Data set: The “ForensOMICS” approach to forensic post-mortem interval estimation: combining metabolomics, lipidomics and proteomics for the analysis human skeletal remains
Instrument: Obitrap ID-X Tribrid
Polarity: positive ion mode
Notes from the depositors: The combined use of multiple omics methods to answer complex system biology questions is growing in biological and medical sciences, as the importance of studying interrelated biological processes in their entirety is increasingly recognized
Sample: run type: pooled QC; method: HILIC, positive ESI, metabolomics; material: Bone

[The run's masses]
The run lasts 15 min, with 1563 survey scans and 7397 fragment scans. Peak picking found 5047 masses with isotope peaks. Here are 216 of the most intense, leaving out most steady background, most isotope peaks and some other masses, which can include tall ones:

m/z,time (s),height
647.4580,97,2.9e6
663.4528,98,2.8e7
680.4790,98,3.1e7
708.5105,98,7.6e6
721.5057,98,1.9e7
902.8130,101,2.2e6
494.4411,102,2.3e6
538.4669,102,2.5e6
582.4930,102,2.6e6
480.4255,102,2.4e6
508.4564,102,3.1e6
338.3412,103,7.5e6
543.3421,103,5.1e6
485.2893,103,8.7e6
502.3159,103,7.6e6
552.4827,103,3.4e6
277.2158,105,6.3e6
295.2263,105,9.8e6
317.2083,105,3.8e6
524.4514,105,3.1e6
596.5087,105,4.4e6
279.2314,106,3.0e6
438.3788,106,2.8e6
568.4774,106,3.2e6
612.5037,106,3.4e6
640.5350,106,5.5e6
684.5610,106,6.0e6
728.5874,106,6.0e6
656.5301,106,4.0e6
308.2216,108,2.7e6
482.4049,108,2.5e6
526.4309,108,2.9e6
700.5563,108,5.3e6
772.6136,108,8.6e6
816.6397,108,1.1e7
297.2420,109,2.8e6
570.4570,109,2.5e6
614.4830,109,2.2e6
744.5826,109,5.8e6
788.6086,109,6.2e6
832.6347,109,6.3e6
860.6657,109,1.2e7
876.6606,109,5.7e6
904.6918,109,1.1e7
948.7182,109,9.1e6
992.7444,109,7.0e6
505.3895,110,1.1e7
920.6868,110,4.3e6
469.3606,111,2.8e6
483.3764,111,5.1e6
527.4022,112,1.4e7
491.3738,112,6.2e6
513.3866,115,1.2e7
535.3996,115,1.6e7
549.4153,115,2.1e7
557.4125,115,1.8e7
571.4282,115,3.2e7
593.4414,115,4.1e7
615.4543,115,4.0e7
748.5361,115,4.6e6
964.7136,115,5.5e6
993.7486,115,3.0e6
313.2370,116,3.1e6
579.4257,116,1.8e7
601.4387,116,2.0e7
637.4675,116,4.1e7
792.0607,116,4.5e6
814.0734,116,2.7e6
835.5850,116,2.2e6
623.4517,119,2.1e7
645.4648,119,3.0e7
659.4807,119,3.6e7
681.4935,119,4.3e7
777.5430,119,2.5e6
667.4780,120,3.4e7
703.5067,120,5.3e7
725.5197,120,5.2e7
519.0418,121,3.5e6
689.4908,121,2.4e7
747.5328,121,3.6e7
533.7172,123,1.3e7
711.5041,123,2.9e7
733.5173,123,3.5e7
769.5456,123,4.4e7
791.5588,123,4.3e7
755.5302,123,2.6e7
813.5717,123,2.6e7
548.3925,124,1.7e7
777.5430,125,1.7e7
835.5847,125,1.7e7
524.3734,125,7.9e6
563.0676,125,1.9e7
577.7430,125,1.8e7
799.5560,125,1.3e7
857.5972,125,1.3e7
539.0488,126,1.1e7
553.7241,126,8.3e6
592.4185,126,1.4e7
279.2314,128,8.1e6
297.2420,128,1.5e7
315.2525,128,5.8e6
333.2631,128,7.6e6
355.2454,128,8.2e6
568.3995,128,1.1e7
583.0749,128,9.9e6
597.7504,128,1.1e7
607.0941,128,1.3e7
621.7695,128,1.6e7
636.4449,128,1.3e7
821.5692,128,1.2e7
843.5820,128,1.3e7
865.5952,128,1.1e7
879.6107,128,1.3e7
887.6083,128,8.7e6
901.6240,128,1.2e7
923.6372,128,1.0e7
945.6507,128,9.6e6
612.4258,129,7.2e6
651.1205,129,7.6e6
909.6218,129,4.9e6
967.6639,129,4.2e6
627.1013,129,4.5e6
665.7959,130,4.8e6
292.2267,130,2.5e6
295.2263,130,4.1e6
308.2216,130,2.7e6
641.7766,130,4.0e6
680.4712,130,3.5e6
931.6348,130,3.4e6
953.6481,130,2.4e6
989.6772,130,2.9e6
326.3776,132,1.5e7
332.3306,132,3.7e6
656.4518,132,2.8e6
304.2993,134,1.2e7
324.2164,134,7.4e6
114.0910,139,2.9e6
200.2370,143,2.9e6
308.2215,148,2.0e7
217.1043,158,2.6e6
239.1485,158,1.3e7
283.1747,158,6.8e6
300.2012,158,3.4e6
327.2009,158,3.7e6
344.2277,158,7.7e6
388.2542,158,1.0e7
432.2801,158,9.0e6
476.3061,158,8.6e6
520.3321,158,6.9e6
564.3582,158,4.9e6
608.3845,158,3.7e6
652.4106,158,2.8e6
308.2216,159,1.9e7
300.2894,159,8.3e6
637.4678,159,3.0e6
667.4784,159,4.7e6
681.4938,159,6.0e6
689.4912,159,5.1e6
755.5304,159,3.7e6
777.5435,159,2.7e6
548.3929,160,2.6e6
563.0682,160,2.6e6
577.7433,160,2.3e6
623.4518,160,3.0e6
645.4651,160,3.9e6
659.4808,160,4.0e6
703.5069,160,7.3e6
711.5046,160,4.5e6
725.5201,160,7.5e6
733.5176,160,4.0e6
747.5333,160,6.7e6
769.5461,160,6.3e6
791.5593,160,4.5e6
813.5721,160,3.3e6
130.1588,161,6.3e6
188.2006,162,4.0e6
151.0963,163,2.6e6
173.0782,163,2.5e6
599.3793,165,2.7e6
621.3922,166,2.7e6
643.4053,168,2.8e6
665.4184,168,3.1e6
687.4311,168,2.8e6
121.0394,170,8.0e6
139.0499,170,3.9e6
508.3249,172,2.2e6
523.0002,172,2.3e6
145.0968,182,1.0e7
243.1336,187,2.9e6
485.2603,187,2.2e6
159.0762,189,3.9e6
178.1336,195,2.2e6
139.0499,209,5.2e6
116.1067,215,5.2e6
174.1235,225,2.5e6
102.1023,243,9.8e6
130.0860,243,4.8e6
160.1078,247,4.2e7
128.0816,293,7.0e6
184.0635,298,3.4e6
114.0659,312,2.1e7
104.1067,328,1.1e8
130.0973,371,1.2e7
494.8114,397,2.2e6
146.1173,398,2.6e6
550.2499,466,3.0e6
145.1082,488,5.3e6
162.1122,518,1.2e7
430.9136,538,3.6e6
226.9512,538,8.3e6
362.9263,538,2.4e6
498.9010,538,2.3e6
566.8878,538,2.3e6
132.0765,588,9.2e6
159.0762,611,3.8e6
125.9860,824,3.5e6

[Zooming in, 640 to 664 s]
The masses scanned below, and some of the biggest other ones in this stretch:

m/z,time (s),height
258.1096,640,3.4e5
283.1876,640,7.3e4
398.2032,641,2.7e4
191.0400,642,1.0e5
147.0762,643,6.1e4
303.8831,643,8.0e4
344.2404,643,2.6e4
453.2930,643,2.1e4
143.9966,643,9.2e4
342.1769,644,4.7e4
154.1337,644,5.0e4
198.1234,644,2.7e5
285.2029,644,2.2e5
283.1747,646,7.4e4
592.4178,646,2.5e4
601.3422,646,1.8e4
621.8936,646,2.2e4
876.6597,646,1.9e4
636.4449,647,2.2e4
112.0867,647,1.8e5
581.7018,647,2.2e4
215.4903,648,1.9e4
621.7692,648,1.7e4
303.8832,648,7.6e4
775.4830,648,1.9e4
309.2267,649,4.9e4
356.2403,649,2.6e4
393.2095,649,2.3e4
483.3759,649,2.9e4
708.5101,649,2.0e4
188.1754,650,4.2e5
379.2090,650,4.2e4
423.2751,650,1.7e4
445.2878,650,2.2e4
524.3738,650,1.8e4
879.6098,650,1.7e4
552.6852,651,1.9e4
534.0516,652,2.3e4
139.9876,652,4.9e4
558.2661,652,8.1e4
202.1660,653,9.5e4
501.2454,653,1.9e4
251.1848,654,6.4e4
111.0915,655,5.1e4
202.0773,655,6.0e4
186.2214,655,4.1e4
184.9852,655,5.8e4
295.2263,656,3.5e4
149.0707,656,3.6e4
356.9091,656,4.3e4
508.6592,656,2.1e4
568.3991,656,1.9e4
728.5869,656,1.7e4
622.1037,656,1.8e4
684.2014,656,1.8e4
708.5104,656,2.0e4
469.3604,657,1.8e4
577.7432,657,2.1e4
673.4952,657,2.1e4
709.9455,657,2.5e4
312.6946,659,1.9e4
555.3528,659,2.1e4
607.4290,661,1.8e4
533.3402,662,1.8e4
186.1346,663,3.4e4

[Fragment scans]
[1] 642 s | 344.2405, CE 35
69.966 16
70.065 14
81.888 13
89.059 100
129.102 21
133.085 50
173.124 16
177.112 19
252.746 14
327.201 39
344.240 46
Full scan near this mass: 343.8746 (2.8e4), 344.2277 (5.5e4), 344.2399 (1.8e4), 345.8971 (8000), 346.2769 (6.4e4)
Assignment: No confident formula. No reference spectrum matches. The spectrum may be mixed.

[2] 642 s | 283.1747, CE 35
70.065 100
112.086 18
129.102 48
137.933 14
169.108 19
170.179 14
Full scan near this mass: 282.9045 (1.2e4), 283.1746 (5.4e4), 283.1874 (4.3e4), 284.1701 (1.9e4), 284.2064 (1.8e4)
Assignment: No confident formula. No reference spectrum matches. The spectrum may be mixed.

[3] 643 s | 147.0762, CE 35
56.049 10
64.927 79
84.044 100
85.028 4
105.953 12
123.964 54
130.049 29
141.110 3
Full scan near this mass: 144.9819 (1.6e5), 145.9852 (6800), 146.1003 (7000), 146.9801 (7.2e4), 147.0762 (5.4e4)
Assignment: Composition C5H11N2O3+; not identified further. A better scan would help confirm this. Much of the strong signal is not assigned to this ion. The spectrum may be mixed.

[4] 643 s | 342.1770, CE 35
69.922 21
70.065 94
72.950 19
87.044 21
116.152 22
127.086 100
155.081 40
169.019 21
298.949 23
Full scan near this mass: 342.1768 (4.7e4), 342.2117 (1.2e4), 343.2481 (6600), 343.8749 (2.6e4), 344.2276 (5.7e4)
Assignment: No confident formula. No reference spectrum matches.

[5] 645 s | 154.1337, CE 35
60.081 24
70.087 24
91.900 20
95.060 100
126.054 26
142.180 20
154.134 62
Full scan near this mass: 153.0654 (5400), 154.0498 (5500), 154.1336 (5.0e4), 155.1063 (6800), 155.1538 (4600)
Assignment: Composition C8H16N3+; not identified further. Possibly formed in the source.
Fragment ions:
  154.134 = precursor
  95.060 = C5H7N2+ loss of C3H9N
  60.081 = C3H10N+ loss of C5H6N2

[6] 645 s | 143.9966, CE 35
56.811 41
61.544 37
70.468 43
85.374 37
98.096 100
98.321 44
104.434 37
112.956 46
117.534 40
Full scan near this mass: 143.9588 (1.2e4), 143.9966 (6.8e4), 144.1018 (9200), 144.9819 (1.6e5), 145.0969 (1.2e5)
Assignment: Likely inorganic or metal-containing ion. A better scan would help confirm this.

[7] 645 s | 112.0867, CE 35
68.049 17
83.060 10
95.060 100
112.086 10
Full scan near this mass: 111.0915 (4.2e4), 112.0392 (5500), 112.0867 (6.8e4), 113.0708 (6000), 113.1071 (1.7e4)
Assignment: C5H9N3, seen as [M+H]+; assigned to Histamine, NCCc1c[nH]cn1. Likely class: Organonitrogen compounds.
Candidates for C5H9N3 [M+H]+, with the chance of each:
  0.97 Histamine, NCCc1c[nH]cn1
  0.03 other
Fragment ions:
  112.086 = precursor
  95.060 = C5H7N2+ loss of NH3
  83.060 = C4H7N2+ loss of CH3N
  68.049 = C4H6N+ loss of CH4N2

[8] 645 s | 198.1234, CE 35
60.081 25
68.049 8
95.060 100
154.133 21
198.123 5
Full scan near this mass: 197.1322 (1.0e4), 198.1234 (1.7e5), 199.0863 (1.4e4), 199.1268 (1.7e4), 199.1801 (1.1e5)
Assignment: Likely Hercynine, C[N+](C)(C)C(Cc1cnc[nH]1)C(=O)[O-] (C9H15N3O2, [M+H]+). Likely class: Carboxylic acids and derivatives.
Candidates for C9H15N3O2 [M+H]+, with the chance of each:
  0.71 Hercynine, C[N+](C)(C)C(Cc1cnc[nH]1)C(=O)[O-]
  0.29 other
Fragment ions:
  198.123 = precursor
  154.133 = C8H16N3+ loss of CO2
  95.060 = C5H7N2+
  68.049 = C4H6N+
  60.081 = C3H10N+ protonated trimethylamine

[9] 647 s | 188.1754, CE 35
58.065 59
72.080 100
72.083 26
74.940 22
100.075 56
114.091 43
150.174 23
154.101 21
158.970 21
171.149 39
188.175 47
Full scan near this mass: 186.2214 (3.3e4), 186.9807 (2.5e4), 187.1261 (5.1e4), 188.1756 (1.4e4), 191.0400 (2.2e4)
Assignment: C9H22N3O+; most likely C9H21N3O as [M+H]+. No structure assigned. Likely class: Carboximidic acids and derivatives.
Fragment ions:
  188.175 = precursor
  171.149 = C9H19N2O+ loss of NH3
  114.091 = C6H12NO+ loss of C3H10N2
  100.075 = C5H10NO+ loss of C4H12N2
  72.080 = C4H10N+
  58.065 = C3H8N+

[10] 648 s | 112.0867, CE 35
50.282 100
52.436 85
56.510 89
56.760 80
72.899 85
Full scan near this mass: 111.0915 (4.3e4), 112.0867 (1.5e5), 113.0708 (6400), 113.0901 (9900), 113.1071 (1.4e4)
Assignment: Composition C5H10N3+; not identified further. A better scan would help confirm this. Much of the strong signal is not assigned to this ion.

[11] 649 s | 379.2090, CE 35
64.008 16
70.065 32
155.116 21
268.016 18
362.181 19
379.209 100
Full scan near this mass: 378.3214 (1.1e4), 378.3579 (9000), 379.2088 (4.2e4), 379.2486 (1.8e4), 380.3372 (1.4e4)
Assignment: [M+H]+ of C17H26N6O4; a weak lead is Arg-Gly-Phe, NC(N)=NCCCC(N)C(=O)NCC(=O)NC(Cc1ccccc1)C(=O)O or something close to it. Likely class: Polypeptides. A better scan would help confirm this.
Fragment ions:
  379.209 = precursor
  362.181 = C17H24N5O4+ loss of NH3
  70.065 = C4H8N+

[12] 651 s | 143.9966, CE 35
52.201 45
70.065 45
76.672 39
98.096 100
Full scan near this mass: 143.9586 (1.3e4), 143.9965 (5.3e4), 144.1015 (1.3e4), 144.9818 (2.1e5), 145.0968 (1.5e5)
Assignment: Likely inorganic or metal-containing ion. A better scan would help confirm this.

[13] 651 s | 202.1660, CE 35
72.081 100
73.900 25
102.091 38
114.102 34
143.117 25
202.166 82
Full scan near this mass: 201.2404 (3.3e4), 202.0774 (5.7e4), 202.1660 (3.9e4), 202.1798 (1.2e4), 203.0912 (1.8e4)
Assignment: C8H20N5O+; most likely C8H19N5O as [M+H]+. No structure assigned. Likely class: Carboxylic acids and derivatives.
Fragment ions:
  202.166 = precursor
  143.117 = C7H15N2O+ loss of CH5N3
  114.102 = C5H12N3+ loss of C3H8N2O
  102.091 = C5H12NO+
  72.081 = C4H10N+

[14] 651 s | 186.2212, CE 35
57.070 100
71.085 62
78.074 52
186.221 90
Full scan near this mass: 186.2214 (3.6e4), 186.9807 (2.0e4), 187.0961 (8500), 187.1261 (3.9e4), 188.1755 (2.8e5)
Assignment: Composition C12H28N+; not identified further. Likely class: Organonitrogen compounds.
Fragment ions:
  186.221 = precursor
  71.085 = C5H11+
  57.070 = C4H9+

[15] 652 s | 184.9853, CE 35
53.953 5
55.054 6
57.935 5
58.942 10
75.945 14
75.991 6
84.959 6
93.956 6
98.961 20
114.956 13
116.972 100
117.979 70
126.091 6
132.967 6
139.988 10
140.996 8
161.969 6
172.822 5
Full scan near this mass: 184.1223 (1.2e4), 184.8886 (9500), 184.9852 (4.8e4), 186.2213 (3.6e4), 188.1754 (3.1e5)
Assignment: Likely inorganic or metal-containing ion.

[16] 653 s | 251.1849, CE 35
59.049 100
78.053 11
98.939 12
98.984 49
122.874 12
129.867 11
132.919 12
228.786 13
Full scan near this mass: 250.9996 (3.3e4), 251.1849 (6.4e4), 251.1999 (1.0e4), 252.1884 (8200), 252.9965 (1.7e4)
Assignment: Best ion formula, uncertain: C12H27O5+. Much of the strong signal is not assigned to this ion.

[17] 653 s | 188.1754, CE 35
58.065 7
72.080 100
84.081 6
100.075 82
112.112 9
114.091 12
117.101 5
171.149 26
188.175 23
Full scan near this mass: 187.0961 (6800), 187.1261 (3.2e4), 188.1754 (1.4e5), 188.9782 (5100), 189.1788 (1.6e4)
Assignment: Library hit: N1-Acetylspermidine; C9H21N3O; [M+H]+; C(CCN)CNCCCNC(C)=O. A positional isomer or stereoisomer could give the same spectrum. Class: Organic acids and derivatives > Carboximidic acids and derivatives.
Fragment ions:
  188.175 = precursor
  171.149 = C9H19N2O+ loss of NH3
  117.101 = C5H13N2O+ (piece *NCCCNC(C)=O)
  114.091 = C6H12NO+ loss of C3H10N2
  112.112 = C7H14N+ loss of C2H8N2O
  100.075 = C5H10NO+ (piece *CCCNC(C)=O)
  84.081 = C5H10N+
  72.080 = C4H10N+ (piece *CCCCN)
  58.065 = C3H8N+

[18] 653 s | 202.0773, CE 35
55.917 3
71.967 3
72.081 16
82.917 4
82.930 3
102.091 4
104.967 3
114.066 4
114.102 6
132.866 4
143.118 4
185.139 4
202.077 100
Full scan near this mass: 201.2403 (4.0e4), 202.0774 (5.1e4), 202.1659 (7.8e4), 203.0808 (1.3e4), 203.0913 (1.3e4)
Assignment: No confident formula. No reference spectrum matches. The spectrum may be mixed.

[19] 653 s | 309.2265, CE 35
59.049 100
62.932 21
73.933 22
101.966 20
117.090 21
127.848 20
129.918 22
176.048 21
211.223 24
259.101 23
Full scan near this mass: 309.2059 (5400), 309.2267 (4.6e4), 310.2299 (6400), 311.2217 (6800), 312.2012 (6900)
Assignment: Likely PPG (5), CC(O)COC(C)COC(C)COC(C)COC(C)CO (C15H32O6, [M+H]+). Much of the strong signal is not assigned to this ion.

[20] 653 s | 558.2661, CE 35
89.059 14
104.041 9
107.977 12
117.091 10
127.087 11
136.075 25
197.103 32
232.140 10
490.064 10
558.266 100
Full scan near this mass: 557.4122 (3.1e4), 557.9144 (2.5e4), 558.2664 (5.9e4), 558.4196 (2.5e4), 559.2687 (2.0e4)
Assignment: C26H36N7O7+; most likely C26H35N7O7 as [M+H]+. No structure assigned. Likely class: Polypeptides. A better scan would help confirm this. The spectrum may be mixed.
Candidates for C26H35N7O7 [M+H]+, with the chance of each:
  0.12 N=C(N)NCCCC(NC(=O)CN)C(=O)NC(Cc1ccc(O)cc1)C(=O)NC(Cc1ccc(O)cc1)C(=O)O (in silico)
  0.88 other
Fragment ions:
  558.266 = precursor
  232.140 = C8H18N5O3+
  197.103 = C8H13N4O2+
  136.075 = C8H10NO+
  127.087 = C6H11N2O+
  117.091 = C6H13O2+

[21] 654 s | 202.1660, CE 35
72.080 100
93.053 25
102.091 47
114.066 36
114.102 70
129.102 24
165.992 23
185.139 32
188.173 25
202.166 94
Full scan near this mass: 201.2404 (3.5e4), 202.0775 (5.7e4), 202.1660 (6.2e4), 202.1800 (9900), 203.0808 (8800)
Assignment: C8H20N5O+; most likely C8H19N5O as [M+H]+. No structure assigned. Likely class: Carboxylic acids and derivatives. A better scan would help confirm this. The spectrum may be mixed.
Candidates for C8H19N5O [M+H]+, with the chance of each:
  0.05 N=C(N)NCCCCNC(=O)CCN (in silico)
  0.04 2-amino-N-[4-(diaminomethylideneamino)butyl]propanamide, CC(N)C(=O)NCCCCN=C(N)N (in silico)
  0.03 CNCC(=O)NCCCCNC(=N)N (in silico)
  0.88 other
Fragment ions:
  202.166 = precursor
  185.139 = C8H17N4O+ loss of NH3
  129.102 = C6H13N2O+ loss of C2H7N3
  114.102 = C5H12N3+ loss of C3H8N2O
  114.066 = C4H8N3O+ loss of C4H12N2
  102.091 = C5H12NO+
  72.080 = C4H10N+

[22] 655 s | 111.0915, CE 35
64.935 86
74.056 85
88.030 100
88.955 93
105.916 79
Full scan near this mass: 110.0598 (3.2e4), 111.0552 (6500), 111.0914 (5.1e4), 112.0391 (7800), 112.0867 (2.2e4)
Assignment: Best ion formula, uncertain: C6H11N2+. Much of the strong signal is not assigned to this ion.

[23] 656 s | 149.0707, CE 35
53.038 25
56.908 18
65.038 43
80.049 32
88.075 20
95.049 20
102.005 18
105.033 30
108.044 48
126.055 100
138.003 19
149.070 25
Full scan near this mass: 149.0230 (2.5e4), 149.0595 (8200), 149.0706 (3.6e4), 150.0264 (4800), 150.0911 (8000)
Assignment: Composition C8H9N2O+; not identified further.
Fragment ions:
  149.070 = precursor
  108.044 = C6H6NO+ loss of C2H3N
  105.033 = C7H5O+ loss of CH4N2
  95.049 = C6H7O+ loss of C2H2N2
  80.049 = C5H6N+ loss of C3H3NO
  65.038 = C5H5+ loss of C3H4N2O
  53.038 = C4H5+ loss of C4H4N2O

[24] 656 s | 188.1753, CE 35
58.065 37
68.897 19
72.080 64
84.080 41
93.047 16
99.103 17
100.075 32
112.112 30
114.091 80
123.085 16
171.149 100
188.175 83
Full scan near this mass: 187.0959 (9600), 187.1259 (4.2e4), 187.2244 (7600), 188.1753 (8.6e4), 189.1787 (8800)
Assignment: Composition C9H22N3O+; not identified further. Likely class: Carboximidic acids and derivatives.
Fragment ions:
  188.175 = precursor
  171.149 = C9H19N2O+ loss of NH3
  114.091 = C6H12NO+ loss of C3H10N2
  112.112 = C7H14N+ loss of C2H8N2O
  100.075 = C5H10NO+ loss of C4H12N2
  84.080 = C5H10N+
  72.080 = C4H10N+
  58.065 = C3H8N+

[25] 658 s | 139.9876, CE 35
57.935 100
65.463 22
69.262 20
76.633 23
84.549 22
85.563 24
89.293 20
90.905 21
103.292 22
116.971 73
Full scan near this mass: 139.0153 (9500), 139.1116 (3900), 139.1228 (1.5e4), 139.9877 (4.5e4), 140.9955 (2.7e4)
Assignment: Likely inorganic or metal-containing ion. A better scan would help confirm this.

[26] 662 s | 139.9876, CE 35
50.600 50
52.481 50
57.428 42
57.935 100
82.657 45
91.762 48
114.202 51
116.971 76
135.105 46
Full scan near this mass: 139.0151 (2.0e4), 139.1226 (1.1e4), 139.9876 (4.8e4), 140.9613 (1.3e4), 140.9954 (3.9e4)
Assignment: Likely inorganic or metal-containing ion. A better scan would help confirm this.

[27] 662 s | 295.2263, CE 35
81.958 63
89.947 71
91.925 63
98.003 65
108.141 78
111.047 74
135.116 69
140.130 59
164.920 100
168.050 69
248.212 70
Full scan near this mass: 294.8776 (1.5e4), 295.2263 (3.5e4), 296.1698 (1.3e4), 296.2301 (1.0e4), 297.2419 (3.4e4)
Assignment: Composition C18H31O3+; not identified further. A better scan would help confirm this. Much of the strong signal is not assigned to this ion.

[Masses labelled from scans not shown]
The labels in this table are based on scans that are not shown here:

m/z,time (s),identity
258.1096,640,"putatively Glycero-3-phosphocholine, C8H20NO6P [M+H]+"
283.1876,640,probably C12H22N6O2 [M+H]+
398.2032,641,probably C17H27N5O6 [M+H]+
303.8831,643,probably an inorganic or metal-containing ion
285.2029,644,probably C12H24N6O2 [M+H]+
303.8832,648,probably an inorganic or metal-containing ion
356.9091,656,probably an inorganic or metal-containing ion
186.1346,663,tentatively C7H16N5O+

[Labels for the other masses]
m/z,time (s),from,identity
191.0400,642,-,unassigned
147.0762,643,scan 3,probably C5H11N2O3+ (the spectrum may be mixed)
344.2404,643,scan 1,unassigned
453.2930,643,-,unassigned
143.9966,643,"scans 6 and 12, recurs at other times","probably an inorganic or metal-containing ion (perhaps background, or a peak's tail)"
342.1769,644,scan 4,unassigned
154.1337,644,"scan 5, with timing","C8H16N3+, probably an in-source fragment of the molecule that gives 198.1234 (likely Hercynine)"
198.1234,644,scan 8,"likely Hercynine, C9H15N3O2 [M+H]+"
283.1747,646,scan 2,unassigned
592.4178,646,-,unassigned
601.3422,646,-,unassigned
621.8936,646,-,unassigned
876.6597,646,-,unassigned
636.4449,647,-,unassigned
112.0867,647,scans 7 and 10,"Histamine, C5H9N3 [M+H]+"
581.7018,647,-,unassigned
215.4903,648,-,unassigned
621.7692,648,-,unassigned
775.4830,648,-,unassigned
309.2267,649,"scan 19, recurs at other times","likely PPG (5), C15H32O6 [M+H]+ (the spectrum may be mixed), usually a lab contaminant (perhaps background, or a peak's tail)"
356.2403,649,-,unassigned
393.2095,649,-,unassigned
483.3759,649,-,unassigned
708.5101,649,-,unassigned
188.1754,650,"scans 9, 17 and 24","putatively N1-Acetylspermidine, C9H21N3O [M+H]+"
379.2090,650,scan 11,"tentatively Arg-Gly-Phe or an isomer, C17H26N6O4 [M+H]+"
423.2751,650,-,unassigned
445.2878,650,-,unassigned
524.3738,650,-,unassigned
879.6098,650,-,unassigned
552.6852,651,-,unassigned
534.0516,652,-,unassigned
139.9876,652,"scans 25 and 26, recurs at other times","probably an inorganic or metal-containing ion (perhaps background, or a peak's tail)"
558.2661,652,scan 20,probably C26H35N7O7 [M+H]+ (the spectrum may be mixed)
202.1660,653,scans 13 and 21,probably C8H19N5O [M+H]+
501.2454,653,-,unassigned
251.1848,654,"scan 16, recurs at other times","tentatively C12H27O5+ (the spectrum may be mixed) (perhaps background, or a peak's tail)"
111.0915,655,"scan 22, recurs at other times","tentatively C6H11N2+ (the spectrum may be mixed) (perhaps background, or a peak's tail)"
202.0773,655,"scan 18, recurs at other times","unassigned (perhaps background, or a peak's tail)"
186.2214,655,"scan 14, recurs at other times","C12H28N+ (perhaps background, or a peak's tail)"
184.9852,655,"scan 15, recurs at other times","probably an inorganic or metal-containing ion (perhaps background, or a peak's tail)"
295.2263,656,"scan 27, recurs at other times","probably C18H31O3+ (the spectrum may be mixed) (perhaps background, or a peak's tail)"
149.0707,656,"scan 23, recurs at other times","C8H9N2O+ (perhaps background, or a peak's tail)"
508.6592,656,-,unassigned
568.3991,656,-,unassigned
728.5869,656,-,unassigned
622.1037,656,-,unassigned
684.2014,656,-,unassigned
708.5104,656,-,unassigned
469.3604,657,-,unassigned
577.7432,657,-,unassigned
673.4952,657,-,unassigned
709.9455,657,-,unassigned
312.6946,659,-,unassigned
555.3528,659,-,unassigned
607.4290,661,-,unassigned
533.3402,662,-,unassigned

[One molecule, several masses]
- At 644 s, 2 masses probably come from one molecule, likely Hercynine (C9H15N3O2): 198.1234 [M+H]+ and 154.1337 fragment.